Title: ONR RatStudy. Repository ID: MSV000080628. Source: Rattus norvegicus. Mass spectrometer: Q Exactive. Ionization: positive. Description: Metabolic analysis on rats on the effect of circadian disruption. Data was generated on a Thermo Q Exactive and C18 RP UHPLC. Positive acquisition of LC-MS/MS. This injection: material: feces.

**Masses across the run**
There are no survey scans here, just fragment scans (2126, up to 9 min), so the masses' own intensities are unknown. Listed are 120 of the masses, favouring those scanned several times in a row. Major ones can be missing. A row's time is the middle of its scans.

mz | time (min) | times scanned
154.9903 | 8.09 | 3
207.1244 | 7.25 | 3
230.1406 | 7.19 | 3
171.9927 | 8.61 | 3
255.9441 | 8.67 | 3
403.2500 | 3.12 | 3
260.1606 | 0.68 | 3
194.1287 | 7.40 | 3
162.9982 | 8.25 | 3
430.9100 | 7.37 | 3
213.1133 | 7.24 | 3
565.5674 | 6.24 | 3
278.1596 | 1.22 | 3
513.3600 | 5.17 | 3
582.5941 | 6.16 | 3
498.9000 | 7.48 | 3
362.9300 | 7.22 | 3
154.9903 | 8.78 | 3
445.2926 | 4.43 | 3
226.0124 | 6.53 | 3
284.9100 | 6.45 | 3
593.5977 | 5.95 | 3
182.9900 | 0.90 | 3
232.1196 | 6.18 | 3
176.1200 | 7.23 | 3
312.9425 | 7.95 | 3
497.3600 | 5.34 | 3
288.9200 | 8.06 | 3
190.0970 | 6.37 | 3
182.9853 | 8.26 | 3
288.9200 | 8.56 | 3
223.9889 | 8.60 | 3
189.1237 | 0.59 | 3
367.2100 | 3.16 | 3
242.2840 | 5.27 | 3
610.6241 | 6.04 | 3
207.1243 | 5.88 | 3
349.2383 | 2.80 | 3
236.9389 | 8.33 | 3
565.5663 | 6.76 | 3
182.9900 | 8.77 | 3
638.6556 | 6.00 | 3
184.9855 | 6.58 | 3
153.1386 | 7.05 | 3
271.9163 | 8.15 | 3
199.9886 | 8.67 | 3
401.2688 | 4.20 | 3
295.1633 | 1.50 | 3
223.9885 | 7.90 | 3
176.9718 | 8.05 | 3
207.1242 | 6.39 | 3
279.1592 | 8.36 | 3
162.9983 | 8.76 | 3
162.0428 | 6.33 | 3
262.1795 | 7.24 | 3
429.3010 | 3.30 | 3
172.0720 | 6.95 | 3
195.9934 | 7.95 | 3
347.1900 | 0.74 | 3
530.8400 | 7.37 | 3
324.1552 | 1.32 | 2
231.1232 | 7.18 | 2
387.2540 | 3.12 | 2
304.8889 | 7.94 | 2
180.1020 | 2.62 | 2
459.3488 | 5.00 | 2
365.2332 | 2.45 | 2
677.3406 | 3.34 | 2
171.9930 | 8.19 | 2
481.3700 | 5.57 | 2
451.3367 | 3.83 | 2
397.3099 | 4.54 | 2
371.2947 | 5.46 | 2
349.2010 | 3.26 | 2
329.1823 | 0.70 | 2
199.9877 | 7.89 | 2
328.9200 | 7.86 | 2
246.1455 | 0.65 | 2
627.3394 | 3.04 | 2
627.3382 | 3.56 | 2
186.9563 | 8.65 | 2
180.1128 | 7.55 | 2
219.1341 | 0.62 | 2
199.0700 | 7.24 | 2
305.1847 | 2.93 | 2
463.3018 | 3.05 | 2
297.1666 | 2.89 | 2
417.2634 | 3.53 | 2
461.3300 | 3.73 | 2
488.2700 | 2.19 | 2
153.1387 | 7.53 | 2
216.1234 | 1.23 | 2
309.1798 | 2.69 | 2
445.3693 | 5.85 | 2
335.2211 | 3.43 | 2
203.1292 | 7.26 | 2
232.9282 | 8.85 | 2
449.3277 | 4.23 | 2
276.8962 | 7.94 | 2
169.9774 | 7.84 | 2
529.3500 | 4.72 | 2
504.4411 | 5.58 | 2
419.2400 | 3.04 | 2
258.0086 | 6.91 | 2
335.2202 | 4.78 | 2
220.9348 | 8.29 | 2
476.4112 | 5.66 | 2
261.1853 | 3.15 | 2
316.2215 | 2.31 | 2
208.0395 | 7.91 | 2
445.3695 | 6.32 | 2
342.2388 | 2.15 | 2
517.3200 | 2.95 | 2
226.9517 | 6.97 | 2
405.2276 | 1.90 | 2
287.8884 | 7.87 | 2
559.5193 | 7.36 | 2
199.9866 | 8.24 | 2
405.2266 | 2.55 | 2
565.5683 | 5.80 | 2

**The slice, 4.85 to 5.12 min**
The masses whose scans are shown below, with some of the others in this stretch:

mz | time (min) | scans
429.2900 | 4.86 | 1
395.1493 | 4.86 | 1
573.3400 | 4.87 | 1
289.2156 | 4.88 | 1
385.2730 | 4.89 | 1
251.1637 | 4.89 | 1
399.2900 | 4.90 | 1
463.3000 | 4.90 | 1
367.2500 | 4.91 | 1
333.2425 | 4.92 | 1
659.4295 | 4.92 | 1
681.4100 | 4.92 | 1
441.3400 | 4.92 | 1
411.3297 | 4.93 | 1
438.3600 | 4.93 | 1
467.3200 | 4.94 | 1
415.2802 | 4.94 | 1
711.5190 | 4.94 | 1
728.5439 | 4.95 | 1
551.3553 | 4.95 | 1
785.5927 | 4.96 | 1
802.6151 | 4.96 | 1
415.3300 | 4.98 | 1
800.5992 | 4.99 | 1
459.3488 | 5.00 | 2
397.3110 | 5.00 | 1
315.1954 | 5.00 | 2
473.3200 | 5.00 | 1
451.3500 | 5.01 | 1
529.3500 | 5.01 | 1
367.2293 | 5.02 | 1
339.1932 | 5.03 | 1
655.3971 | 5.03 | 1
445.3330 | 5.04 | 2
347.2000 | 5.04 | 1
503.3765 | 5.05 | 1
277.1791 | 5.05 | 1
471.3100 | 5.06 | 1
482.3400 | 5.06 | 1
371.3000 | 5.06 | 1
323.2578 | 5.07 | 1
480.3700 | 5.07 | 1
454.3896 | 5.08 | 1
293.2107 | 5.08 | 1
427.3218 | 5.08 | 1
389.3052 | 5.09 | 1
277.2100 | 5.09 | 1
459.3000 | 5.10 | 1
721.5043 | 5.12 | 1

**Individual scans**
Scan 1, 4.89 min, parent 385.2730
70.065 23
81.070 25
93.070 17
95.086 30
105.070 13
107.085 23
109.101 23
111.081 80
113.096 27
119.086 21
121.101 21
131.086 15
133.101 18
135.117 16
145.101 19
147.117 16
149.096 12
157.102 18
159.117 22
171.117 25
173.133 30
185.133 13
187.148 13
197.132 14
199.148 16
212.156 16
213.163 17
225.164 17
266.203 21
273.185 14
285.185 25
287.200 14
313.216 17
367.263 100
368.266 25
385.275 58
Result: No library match. No confident formula. Losses from the precursor: H2O to 367.263. Fragments with one fitting formula: 173.133 C13H17+, 171.117 C13H15+, 159.117 C12H15+, 157.102 C12H13+, 147.117 C11H15+, 145.101 C11H13+, 135.117 C10H15+, 133.101 C10H13+, 131.086 C10H11+, 121.101 C9H13+, 119.086 C9H11+, 109.101 C8H13+, 107.085 C8H11+, 105.070 C8H9+, 95.086 C7H11+, 93.070 C7H9+, 81.070 C6H9+, 70.065 C4H8N+.

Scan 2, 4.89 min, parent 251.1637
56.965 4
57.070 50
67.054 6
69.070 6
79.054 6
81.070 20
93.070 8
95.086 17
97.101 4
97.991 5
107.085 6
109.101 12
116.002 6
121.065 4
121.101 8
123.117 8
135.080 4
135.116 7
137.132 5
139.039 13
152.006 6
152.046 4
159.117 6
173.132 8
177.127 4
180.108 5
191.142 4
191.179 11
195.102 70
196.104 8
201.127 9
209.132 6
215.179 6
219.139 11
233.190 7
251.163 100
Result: Ion C15H23O3+, likely [M+H]+ of C15H22O3; structure open. (p = 0.96).
Ranked candidates for C15H22O3 [M+H]+: 0.15 3,5-Di-Tert-Butyl-4-Hydroxybenzoic Acid, CC(C)(C)c1cc(C(=O)O)cc(C(C)(C)C)c1O; 0.85 other
Annotated peaks: 57.070: C4H9+ (C11H14O3 lost); 67.054: C5H7+ (C10H16O3 lost); 69.070: C5H9+ (C10H14O3 lost); 79.054: C6H7+ (C9H16O3 lost); 81.070: C6H9+ (C9H14O3 lost); 93.070: C7H9+ (C8H14O3 lost); 95.086: C7H11+ (C8H12O3 lost); 97.101: C7H13+ (C8H10O3 lost); 107.085: C8H11+ (C7H12O3 lost); 109.101: C8H13+ (C7H10O3 lost); 121.065: C8H9O+ (C7H14O2 lost); 121.101: C9H13+ (C6H10O3 lost); 123.117: C9H15+ (C6H8O3 lost); 135.080: C9H11O+ (C6H12O2 lost); 135.116: C10H15+ (C5H8O3 lost); 137.132: C10H17+ (C5H6O3 lost); 139.039: C7H7O3+ (C8H16 lost); 159.117: C12H15+ (C3H8O3 lost); 173.132: C13H17+ (C2H6O3 lost); 177.127: C12H17O+ (C3H6O2 lost); 191.142: C13H19O+ (C2H4O2 lost); 195.102: C11H15O3+ (C4H8 lost); 201.127: C14H17O+; 219.139: C14H19O2+ (CH4O lost); 251.163: C15H23O3+ (precursor)

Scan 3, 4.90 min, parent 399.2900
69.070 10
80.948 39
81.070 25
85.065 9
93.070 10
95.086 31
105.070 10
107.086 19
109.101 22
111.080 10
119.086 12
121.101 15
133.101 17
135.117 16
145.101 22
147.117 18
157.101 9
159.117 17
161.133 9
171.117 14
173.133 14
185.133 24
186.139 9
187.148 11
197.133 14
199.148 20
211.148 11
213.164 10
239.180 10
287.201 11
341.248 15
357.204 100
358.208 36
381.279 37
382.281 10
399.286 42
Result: Ion formula C26H39O3+; adduct and structure open. (p = 0.96).
Annotated peaks: 69.070: C5H9+; 81.070: C6H9+; 85.065: C5H9O+; 93.070: C7H9+; 95.086: C7H11+; 105.070: C8H9+; 107.086: C8H11+; 109.101: C8H13+; 111.080: C7H11O+; 119.086: C9H11+; 121.101: C9H13+; 133.101: C10H13+; 135.117: C10H15+; 145.101: C11H13+; 147.117: C11H15+; 157.101: C12H13+; 159.117: C12H15+; 161.133: C12H17+; 171.117: C13H15+; 173.133: C13H17+; 185.133: C14H17+; 187.148: C14H19+; 197.133: C15H17+; 199.148: C15H19+; 211.148: C16H19+ (C10H20O3 lost); 213.164: C16H21+ (C10H18O3 lost); 239.180: C18H23+ (C8H16O3 lost); 287.201: C19H27O2+ (C7H12O lost); 341.248: C23H33O2+ (C3H6O lost); 381.279: C26H37O2+ (H2O lost); 399.286: C26H39O3+ (precursor)

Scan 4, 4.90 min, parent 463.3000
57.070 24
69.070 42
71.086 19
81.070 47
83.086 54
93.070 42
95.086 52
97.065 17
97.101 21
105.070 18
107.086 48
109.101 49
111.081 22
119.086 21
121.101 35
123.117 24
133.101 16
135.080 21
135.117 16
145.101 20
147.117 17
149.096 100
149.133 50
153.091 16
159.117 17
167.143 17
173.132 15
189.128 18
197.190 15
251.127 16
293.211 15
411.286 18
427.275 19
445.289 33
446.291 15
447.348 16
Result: Level 4: C28H43ClO3 | [M+H]+.
Annotated peaks: 57.070: C4H9+; 69.070: C5H9+; 71.086: C5H11+; 81.070: C6H9+; 83.086: C6H11+; 93.070: C7H9+; 95.086: C7H11+; 97.065: C6H9O+; 97.101: C7H13+; 105.070: C8H9+; 107.086: C8H11+; 109.101: C8H13+; 111.081: C7H11O+; 119.086: C9H11+; 121.101: C9H13+; 123.117: C9H15+; 133.101: C10H13+; 135.080: C9H11O+; 135.117: C10H15+; 145.101: C11H13+; 147.117: C11H15+; 149.096: C10H13O+; 149.133: C11H17+; 153.091: C9H13O2+; 159.117: C12H15+; 167.143: C11H19O+; 173.132: C13H17+; 189.128: C13H17O+; 197.190: C13H25O+; 293.211: C18H29O3+ (C10H15Cl lost); 427.275: C28H40ClO+ (2 H2O lost); 445.289: C28H42ClO2+ (H2O lost)

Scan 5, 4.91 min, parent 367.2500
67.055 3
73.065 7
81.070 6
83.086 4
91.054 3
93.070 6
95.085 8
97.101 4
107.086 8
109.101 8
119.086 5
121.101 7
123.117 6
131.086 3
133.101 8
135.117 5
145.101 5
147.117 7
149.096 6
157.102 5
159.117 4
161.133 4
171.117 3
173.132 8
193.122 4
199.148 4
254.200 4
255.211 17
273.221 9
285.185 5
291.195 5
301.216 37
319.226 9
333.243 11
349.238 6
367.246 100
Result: Tentative composition C21H35O5+. (p = 0.66).
Annotated peaks: 67.055: C5H7+; 73.065: C4H9O+; 81.070: C6H9+; 83.086: C6H11+; 91.054: C7H7+; 93.070: C7H9+; 95.085: C7H11+; 97.101: C7H13+; 107.086: C8H11+; 109.101: C8H13+; 119.086: C9H11+; 121.101: C9H13+; 123.117: C9H15+; 131.086: C10H11+; 133.101: C10H13+; 135.117: C10H15+; 145.101: C11H13+; 147.117: C11H15+; 149.096: C10H13O+; 157.102: C12H13+; 159.117: C12H15+; 161.133: C12H17+; 171.117: C13H15+; 173.132: C13H17+ (C8H18O5 lost); 193.122: C12H17O2+ (C9H18O3 lost); 199.148: C15H19+; 255.211: C19H27+; 273.221: C19H29O+ (C2H6O4 lost); 285.185: C19H25O2+; 291.195: C18H27O3+ (C3H8O2 lost); 301.216: C20H29O2+; 319.226: C20H31O3+ (CH4O2 lost); 349.238: C21H33O4+ (H2O lost); 367.246: C21H35O5+ (precursor)

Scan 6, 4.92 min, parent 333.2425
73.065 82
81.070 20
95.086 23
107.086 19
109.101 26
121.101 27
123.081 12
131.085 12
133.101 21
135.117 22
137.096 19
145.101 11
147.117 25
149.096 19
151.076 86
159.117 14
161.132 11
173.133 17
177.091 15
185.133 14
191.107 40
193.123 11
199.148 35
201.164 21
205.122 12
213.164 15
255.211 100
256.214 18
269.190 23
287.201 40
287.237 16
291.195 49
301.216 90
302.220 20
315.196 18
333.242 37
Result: Ion formula C21H33O3+; adduct and structure open. (p = 1.00). Likely class: Prenol lipids.
Annotated peaks: 73.065: C4H9O+; 81.070: C6H9+; 95.086: C7H11+; 107.086: C8H11+; 109.101: C8H13+; 121.101: C9H13+; 123.081: C8H11O+; 131.085: C10H11+; 133.101: C10H13+; 135.117: C10H15+ (C11H18O3 lost); 137.096: C9H13O+ (C12H20O2 lost); 145.101: C11H13+ (C10H20O3 lost); 147.117: C11H15+ (C10H18O3 lost); 149.096: C10H13O+ (C11H20O2 lost); 151.076: C9H11O2+ (C12H22O lost); 159.117: C12H15+ (C9H18O3 lost); 161.132: C12H17+ (C9H16O3 lost); 173.133: C13H17+ (C8H16O3 lost); 177.091: C11H13O2+ (C10H20O lost); 185.133: C14H17+ (C7H16O3 lost); 191.107: C12H15O2+ (C9H18O lost); 193.123: C12H17O2+ (C9H16O lost); 199.148: C15H19+ (C6H14O3 lost); 201.164: C15H21+ (C6H12O3 lost); 205.122: C13H17O2+ (C8H16O lost); 213.164: C16H21+ (C5H12O3 lost); 255.211: C19H27+ (C2H6O3 lost); 269.190: C19H25O+; 287.201: C19H27O2+ (C2H6O lost); 287.237: C20H31O+ (CH2O2 lost); 291.195: C18H27O3+ (C3H6 lost); 301.216: C20H29O2+ (CH4O lost); 333.242: C21H33O3+ (precursor)

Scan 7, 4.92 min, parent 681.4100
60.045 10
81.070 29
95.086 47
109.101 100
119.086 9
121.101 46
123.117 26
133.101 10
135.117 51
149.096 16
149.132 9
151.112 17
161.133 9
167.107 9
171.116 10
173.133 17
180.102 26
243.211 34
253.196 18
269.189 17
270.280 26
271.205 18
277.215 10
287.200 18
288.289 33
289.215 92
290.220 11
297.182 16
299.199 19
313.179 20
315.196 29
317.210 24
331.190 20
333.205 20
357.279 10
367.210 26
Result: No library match. No confident formula. Fragments with one fitting formula: 173.133 C13H17+, 161.133 C12H17+, 149.132 C11H17+, 135.117 C10H15+, 133.101 C10H13+, 123.117 C9H15+, 121.101 C9H13+, 119.086 C9H11+, 109.101 C8H13+, 95.086 C7H11+, 81.070 C6H9+, 60.045 C2H6NO+.

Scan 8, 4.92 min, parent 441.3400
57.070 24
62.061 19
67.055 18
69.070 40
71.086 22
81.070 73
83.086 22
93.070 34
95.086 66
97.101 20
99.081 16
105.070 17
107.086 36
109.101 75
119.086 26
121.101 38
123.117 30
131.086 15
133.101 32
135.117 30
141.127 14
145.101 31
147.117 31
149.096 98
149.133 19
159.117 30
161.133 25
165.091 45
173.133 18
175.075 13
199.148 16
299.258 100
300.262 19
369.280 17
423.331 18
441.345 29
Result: Ion formula C29H45O3+; adduct and structure open. (p = 0.96).
Annotated peaks: 57.070: C4H9+; 67.055: C5H7+; 69.070: C5H9+; 71.086: C5H11+; 81.070: C6H9+; 83.086: C6H11+; 93.070: C7H9+; 95.086: C7H11+; 97.101: C7H13+; 99.081: C6H11O+; 105.070: C8H9+; 107.086: C8H11+; 109.101: C8H13+; 119.086: C9H11+; 121.101: C9H13+; 123.117: C9H15+; 131.086: C10H11+; 133.101: C10H13+; 135.117: C10H15+; 141.127: C9H17O+; 145.101: C11H13+; 147.117: C11H15+; 149.096: C10H13O+; 149.133: C11H17+; 159.117: C12H15+; 161.133: C12H17+; 165.091: C10H13O2+; 173.133: C13H17+; 175.075: C11H11O2+; 199.148: C15H19+; 299.258: C18H35O3+ (C11H10 lost); 369.280: C25H37O2+ (C4H8O lost)

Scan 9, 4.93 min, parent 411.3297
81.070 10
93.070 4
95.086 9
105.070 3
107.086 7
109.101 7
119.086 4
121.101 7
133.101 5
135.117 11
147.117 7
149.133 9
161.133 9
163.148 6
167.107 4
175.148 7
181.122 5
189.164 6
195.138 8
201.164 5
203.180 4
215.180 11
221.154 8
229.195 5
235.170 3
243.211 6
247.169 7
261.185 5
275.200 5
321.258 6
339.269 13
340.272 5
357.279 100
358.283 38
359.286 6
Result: [M+NH4]+ of C24H40O4; a weak lead is Deoxycholic acid, CC(CCC(=O)O)C1CCC2C3CCC4CC(O)CCC4(C)C3CC(O)C12C or something close to it. What was isolated is the M+1 isotope of that ion. (p = 0.53)

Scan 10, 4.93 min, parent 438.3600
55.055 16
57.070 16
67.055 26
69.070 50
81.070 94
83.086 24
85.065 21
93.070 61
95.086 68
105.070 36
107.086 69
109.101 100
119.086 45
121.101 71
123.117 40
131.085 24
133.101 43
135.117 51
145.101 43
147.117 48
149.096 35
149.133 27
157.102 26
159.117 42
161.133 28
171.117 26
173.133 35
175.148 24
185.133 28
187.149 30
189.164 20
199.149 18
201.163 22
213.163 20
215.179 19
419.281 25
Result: Ion C26H48NO4+, likely [M+NH4]+ of C26H44O4; structure open. (p = 0.88).
Annotated peaks: 55.055: C4H7+; 57.070: C4H9+; 67.055: C5H7+; 69.070: C5H9+; 81.070: C6H9+; 83.086: C6H11+; 85.065: C5H9O+; 93.070: C7H9+; 95.086: C7H11+; 105.070: C8H9+; 107.086: C8H11+; 109.101: C8H13+; 119.086: C9H11+; 121.101: C9H13+; 123.117: C9H15+; 131.085: C10H11+; 133.101: C10H13+; 135.117: C10H15+; 145.101: C11H13+; 147.117: C11H15+; 149.096: C10H13O+; 149.133: C11H17+; 157.102: C12H13+; 159.117: C12H15+; 161.133: C12H17+; 171.117: C13H15+; 173.133: C13H17+; 175.148: C13H19+; 185.133: C14H17+; 187.149: C14H19+; 189.164: C14H21+; 199.149: C15H19+; 201.163: C15H21+; 213.163: C16H21+; 215.179: C16H23+

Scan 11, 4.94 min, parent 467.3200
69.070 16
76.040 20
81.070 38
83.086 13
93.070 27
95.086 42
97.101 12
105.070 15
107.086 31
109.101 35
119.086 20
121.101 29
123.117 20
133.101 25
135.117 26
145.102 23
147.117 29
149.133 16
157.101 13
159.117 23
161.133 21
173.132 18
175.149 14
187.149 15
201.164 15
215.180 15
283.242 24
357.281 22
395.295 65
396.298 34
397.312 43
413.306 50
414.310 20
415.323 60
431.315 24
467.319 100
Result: Tentative composition C27H47O4S+. (p = 0.84).
Annotated peaks: 69.070: C5H9+; 81.070: C6H9+; 83.086: C6H11+; 93.070: C7H9+; 95.086: C7H11+; 97.101: C7H13+; 105.070: C8H9+; 107.086: C8H11+; 109.101: C8H13+; 119.086: C9H11+; 121.101: C9H13+; 123.117: C9H15+; 133.101: C10H13+; 135.117: C10H15+; 145.102: C11H13+; 147.117: C11H15+; 149.133: C11H17+; 157.101: C12H13+; 159.117: C12H15+; 161.133: C12H17+; 173.132: C13H17+; 175.149: C13H19+; 187.149: C14H19+; 201.164: C15H21+; 215.180: C16H23+; 283.242: C21H31+; 395.295: C27H39O2+; 431.315: C27H43O4+; 467.319: C27H47O4S+ (precursor)

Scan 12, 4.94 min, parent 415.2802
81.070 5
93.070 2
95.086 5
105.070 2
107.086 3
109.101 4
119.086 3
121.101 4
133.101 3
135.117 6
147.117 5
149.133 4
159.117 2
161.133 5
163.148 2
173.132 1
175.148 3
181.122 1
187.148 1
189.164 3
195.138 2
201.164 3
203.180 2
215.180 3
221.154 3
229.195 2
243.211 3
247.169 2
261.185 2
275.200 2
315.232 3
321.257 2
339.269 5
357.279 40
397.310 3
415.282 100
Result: Likely ChenoDeoxyCholic acid, CC(CCC(=O)O)C1CCC2C3C(O)CC4CC(O)CCC4(C)C3CCC12C or a close isomer (C24H40O4, [M+Na]+). (p = 0.85). Likely class: Steroids and steroid derivatives.
Annotated peaks: 81.070: C6H9+; 93.070: C7H9+; 95.086: C7H11+; 107.086: C8H11+; 109.101: C8H13+; 119.086: C9H11+; 121.101: C9H13+; 133.101: C10H13+; 135.117: C10H15+; 147.117: C11H15+; 149.133: C11H17+; 159.117: C12H15+; 161.133: C12H17+; 163.148: C12H19+; 175.148: C13H19+; 189.164: C14H21+; 195.138: C12H19O2+; 201.164: C15H21+; 203.180: C15H23+; 215.180: C16H23+; 221.154: C14H21O2+ (C10H19NaO2 lost); 229.195: C17H25+ (C7H15NaO4 lost); 243.211: C18H27+ (C6H13NaO4 lost); 247.169: C16H23O2+ (C8H17NaO2 lost); 261.185: C17H25O2+ (C7H15NaO2 lost); 339.269: C24H35O+; 415.282: C24H40NaO4+ (precursor)

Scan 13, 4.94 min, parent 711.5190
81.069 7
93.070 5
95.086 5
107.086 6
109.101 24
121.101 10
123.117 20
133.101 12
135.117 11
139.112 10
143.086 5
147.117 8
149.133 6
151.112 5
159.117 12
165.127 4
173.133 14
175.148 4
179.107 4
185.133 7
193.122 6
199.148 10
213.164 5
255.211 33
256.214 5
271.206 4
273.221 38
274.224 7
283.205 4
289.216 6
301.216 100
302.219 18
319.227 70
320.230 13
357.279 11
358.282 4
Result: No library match. No confident formula. Fragments with one fitting formula: 173.133 C13H17+, 159.117 C12H15+, 149.133 C11H17+, 147.117 C11H15+, 135.117 C10H15+, 133.101 C10H13+, 123.117 C9H15+, 121.101 C9H13+, 109.101 C8H13+, 107.086 C8H11+, 95.086 C7H11+, 93.070 C7H9+, 81.069 C6H9+.

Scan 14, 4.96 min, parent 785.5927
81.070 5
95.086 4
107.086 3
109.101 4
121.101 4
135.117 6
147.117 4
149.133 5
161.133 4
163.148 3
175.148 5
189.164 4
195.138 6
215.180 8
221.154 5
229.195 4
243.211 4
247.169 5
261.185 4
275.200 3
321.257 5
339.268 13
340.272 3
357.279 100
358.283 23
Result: Appears at about the same time as scan 12, and together they fit one molecule, C24H40O4, as [M+Na]+ there and [2M+H]+ here. That would make the ion C48H81O8+.
Annotated peaks: 81.070: C6H9+; 135.117: C10H15+; 149.133: C11H17+; 161.133: C12H17+; 175.148: C13H19+; 189.164: C14H21+; 195.138: C12H19O2+; 215.180: C16H23+; 221.154: C14H21O2+; 243.211: C18H27+; 247.169: C16H23O2+; 321.257: C24H33+; 339.268: C24H35O+; 357.279: C24H37O2+

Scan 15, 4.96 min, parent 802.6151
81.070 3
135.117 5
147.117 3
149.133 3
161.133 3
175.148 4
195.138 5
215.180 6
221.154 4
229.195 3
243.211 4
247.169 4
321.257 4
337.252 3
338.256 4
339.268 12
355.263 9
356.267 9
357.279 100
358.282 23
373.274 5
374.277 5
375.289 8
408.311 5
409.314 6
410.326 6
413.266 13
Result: Elutes with scan 12, and together they fit one molecule, C24H40O4, as [M+Na]+ there and [2M+NH4]+ here. That would make the ion C48H84NO8+.
Annotated peaks: 135.117: C10H15+; 195.138: C12H19O2+; 215.180: C16H23+; 221.154: C14H21O2+; 339.268: C24H35O+; 355.263: C24H35O2+; 357.279: C24H37O2+; 373.274: C24H37O3+; 375.289: C24H39O3+; 408.311: C24H42NO4+; 409.314: C21H45O7+; 410.326: C24H44NO4+; 413.266: C26H37O4+

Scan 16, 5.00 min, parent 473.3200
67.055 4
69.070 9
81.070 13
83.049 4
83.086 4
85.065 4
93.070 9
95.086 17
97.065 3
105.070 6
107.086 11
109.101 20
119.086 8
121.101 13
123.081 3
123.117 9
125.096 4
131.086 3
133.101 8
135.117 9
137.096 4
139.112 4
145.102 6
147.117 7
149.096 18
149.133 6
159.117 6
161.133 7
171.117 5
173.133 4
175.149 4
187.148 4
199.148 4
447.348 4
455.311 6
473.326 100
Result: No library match. Tentative formulas, best first: C24H45N2O7+, score 0.24; C28H45N2O2S+, score 0.14. Losses from the precursor: H2O to 455.311. Fragments with one fitting formula: 173.133 C13H17+, 171.117 C13H15+, 161.133 C12H17+, 159.117 C12H15+, 149.133 C11H17+, 147.117 C11H15+, 145.102 C11H13+, 139.112 C9H15O+, 135.117 C10H15+, 133.101 C10H13+, 131.086 C10H11+, 123.117 C9H15+, 121.101 C9H13+, 119.086 C9H11+, 109.101 C8H13+, 107.086 C8H11+, 105.070 C8H9+, 95.086 C7H11+, 93.070 C7H9+, 83.086 C6H11+, 81.070 C6H9+, 69.070 C5H9+, 67.055 C5H7+.

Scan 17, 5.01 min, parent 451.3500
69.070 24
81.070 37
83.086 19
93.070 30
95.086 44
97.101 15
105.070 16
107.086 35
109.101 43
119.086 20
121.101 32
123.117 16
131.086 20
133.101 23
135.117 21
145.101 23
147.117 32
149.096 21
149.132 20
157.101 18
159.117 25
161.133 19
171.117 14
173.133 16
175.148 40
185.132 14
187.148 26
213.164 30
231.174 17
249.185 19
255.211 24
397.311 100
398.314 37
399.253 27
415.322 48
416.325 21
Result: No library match. No confident formula. Fragments with one fitting formula: 173.133 C13H17+, 171.117 C13H15+, 161.133 C12H17+, 159.117 C12H15+, 157.101 C12H13+, 149.132 C11H17+, 147.117 C11H15+, 145.101 C11H13+, 135.117 C10H15+, 133.101 C10H13+, 131.086 C10H11+, 123.117 C9H15+, 121.101 C9H13+, 119.086 C9H11+, 109.101 C8H13+, 107.086 C8H11+, 105.070 C8H9+, 97.101 C7H13+, 95.086 C7H11+, 93.070 C7H9+, 83.086 C6H11+, 81.070 C6H9+, 69.070 C5H9+.

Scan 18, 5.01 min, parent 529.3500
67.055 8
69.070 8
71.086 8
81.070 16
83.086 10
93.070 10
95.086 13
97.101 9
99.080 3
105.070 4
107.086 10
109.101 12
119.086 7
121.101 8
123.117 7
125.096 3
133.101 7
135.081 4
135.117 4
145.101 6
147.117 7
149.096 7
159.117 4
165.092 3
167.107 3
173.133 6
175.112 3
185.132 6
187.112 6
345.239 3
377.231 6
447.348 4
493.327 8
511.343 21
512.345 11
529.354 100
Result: Ion C30H50NaO6+, likely [M+Na]+ of C30H50O6; structure open. (p = 0.94).
Ranked candidates for C30H50O6 [M+Na]+: 0.05 CC(=CC1C(C(C)=CCC(O)CC(O)C(C)CC(C)C)C(C)=CC2(C)C(O)CC(O)C(C)C12)C(=O)O (in silico); 0.03 Levantilide B, CCC(=O)CCCC1OC(=O)C=CC=CCC(O)CC(O)C(C)C(O)C(C)CC(C)=CC(C)CC1C; 0.03 CC(=CC1C(C(C)=CCC(O)CC(O)C(C)CC(C)C)C(C)=CC2(C)C(O)C(O)CC(C)C12)C(=O)O (in silico); 0.89 other
Annotated peaks: 67.055: C5H7+; 69.070: C5H9+; 71.086: C5H11+; 81.070: C6H9+; 83.086: C6H11+; 93.070: C7H9+; 95.086: C7H11+; 97.101: C7H13+; 99.080: C6H11O+; 105.070: C8H9+; 107.086: C8H11+; 109.101: C8H13+; 119.086: C9H11+; 121.101: C9H13+; 123.117: C9H15+; 125.096: C8H13O+; 133.101: C10H13+; 135.081: C9H11O+; 135.117: C10H15+; 145.101: C11H13+; 147.117: C11H15+; 149.096: C10H13O+; 159.117: C12H15+; 165.092: C10H13O2+; 167.107: C10H15O2+; 173.133: C13H17+; 175.112: C12H15O+; 185.132: C14H17+; 187.112: C13H15O+; 345.239: C20H34NaO3+ (C10H16O3 lost); 511.343: C30H48NaO5+ (H2O lost); 512.345: C30H49NaO5+•; 529.354: C30H50NaO6+ (precursor)

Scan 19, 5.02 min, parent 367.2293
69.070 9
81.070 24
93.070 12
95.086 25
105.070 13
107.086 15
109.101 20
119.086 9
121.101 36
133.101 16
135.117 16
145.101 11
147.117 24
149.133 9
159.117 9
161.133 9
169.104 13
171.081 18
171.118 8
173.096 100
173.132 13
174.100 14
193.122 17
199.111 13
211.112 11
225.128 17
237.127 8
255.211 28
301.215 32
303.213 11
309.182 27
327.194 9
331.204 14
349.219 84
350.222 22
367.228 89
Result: Ion formula C24H31O3+; adduct and structure open. (p = 1.00). Likely class: Steroids and steroid derivatives.
Annotated peaks: 69.070: C5H9+; 81.070: C6H9+; 93.070: C7H9+; 95.086: C7H11+; 105.070: C8H9+; 107.086: C8H11+; 109.101: C8H13+; 119.086: C9H11+; 121.101: C9H13+; 133.101: C10H13+; 135.117: C10H15+; 145.101: C11H13+; 147.117: C11H15+; 149.133: C11H17+; 159.117: C12H15+; 161.133: C12H17+; 171.081: C12H11O+ (C12H20O2 lost); 171.118: C13H15+ (C11H16O3 lost); 173.096: C12H13O+ (C12H18O2 lost); 173.132: C13H17+ (C11H14O3 lost); 193.122: C12H17O2+ (C12H14O lost); 199.111: C14H15O+ (C10H16O2 lost); 211.112: C15H15O+ (C9H16O2 lost); 225.128: C16H17O+ (C8H14O2 lost); 237.127: C17H17O+ (C7H14O2 lost); 255.211: C19H27+ (C5H4O3 lost); 301.215: C20H29O2+ (C4H2O lost); 303.213: C23H27+ (CH2O2 + H2O lost); 327.194: C21H27O3+ (C3H4 lost); 331.204: C24H27O+ (2 H2O lost); 367.228: C24H31O3+ (precursor)

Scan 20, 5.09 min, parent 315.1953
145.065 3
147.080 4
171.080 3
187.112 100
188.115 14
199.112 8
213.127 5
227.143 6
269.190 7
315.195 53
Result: 1,4a-dimethyl-9-oxo-7-propan-2-yl-3,4,10,10a-tetrahydro-2H-phenanthrene-1-carboxylic acid, C20H26O3, [M+H]+, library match (level 2). SMILES CC(C)c1ccc2c(c1)C(=O)CC1C(C)(C(=O)O)CCCC21C. Class: Prenol lipids.
Annotated peaks: 145.065: C10H9O+ (C10H18O2 lost); 147.080: C10H11O+ (C10H16O2 lost); 171.080: C12H11O+ (C8H16O2 lost); 187.112: C13H15O+ (C7H12O2 lost); 199.112: C14H15O+ (C6H12O2 lost); 213.127: C15H17O+ (C5H10O2 lost); 227.143: C16H19O+ (C4H8O2 lost); 269.190: C19H25O+ (CH2O2 lost); 315.195: C20H27O3+ (precursor)

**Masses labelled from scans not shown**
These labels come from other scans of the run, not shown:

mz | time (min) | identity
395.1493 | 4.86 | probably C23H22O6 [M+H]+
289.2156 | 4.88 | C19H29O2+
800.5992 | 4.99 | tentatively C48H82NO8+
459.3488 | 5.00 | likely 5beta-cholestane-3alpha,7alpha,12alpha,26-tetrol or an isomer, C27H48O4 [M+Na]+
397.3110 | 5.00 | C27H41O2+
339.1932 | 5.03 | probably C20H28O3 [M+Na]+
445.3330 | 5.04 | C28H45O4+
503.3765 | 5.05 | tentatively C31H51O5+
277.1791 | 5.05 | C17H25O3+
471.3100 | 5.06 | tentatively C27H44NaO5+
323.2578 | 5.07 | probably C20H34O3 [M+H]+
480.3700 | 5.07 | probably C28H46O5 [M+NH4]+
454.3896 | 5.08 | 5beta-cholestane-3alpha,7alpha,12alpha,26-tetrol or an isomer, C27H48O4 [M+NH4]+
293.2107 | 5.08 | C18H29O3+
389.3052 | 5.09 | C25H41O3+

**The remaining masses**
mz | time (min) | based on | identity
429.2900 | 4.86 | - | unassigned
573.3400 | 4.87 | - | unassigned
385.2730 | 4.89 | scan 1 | unassigned
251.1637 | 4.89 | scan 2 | probably C15H22O3 [M+H]+
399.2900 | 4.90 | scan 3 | C26H39O3+
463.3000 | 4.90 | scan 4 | probably C28H43ClO3 [M+H]+
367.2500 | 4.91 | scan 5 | tentatively C21H35O5+
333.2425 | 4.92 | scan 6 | C21H33O3+
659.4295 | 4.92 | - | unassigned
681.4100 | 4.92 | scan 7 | unassigned
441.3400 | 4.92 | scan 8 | C29H45O3+
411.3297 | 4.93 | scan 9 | perhaps an isotope peak of C24H44NO4+
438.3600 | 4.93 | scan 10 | probably C26H44O4 [M+NH4]+
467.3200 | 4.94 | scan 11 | tentatively C27H47O4S+
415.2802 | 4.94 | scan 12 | likely ChenoDeoxyCholic acid or an isomer, C24H40O4 [M+Na]+
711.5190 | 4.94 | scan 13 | unassigned
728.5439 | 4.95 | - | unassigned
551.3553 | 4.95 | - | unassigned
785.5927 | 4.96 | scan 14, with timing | probably [2M+H]+ of the molecule that gives 415.2802 (likely ChenoDeoxyCholic acid or an isomer)
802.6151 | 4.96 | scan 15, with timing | probably [2M+NH4]+ of the molecule that gives 415.2802 (likely ChenoDeoxyCholic acid or an isomer)
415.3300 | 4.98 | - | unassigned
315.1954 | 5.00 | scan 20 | putatively 1,4a-dimethyl-9-oxo-7-propan-2-yl-3,4,10,10a-tetrahydro-2H-phenanthrene-1-carboxylic acid, C20H26O3 [M+H]+
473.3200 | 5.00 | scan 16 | unassigned
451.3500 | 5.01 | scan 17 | unassigned
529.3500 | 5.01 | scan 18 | probably C30H50O6 [M+Na]+
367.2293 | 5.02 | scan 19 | C24H31O3+
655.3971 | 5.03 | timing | probably [2M+Na]+ of the molecule that gives 339.1932 (C20H28O3)
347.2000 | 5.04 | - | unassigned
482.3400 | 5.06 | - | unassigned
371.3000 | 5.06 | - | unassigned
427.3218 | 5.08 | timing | probably [M+H-2H2O]+ of the molecule that gives 480.3700 (C28H46O5)
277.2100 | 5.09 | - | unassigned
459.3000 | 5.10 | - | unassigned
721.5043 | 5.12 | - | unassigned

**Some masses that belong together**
- At 4.94 min, 3 masses probably come from one molecule, likely ChenoDeoxyCholic acid or an isomer (C24H40O4): 415.2802 [M+Na]+, 785.5927 [2M+H]+ and 802.6151 [2M+NH4]+.
- At 5.03 min, 2 masses probably come from one molecule, C20H28O3: 339.1932 [M+Na]+ and 655.3971 [2M+Na]+.
- At 5.07 min, 2 masses probably come from one molecule, C28H46O5: 480.3700 [M+NH4]+ and 427.3218 [M+H-2H2O]+.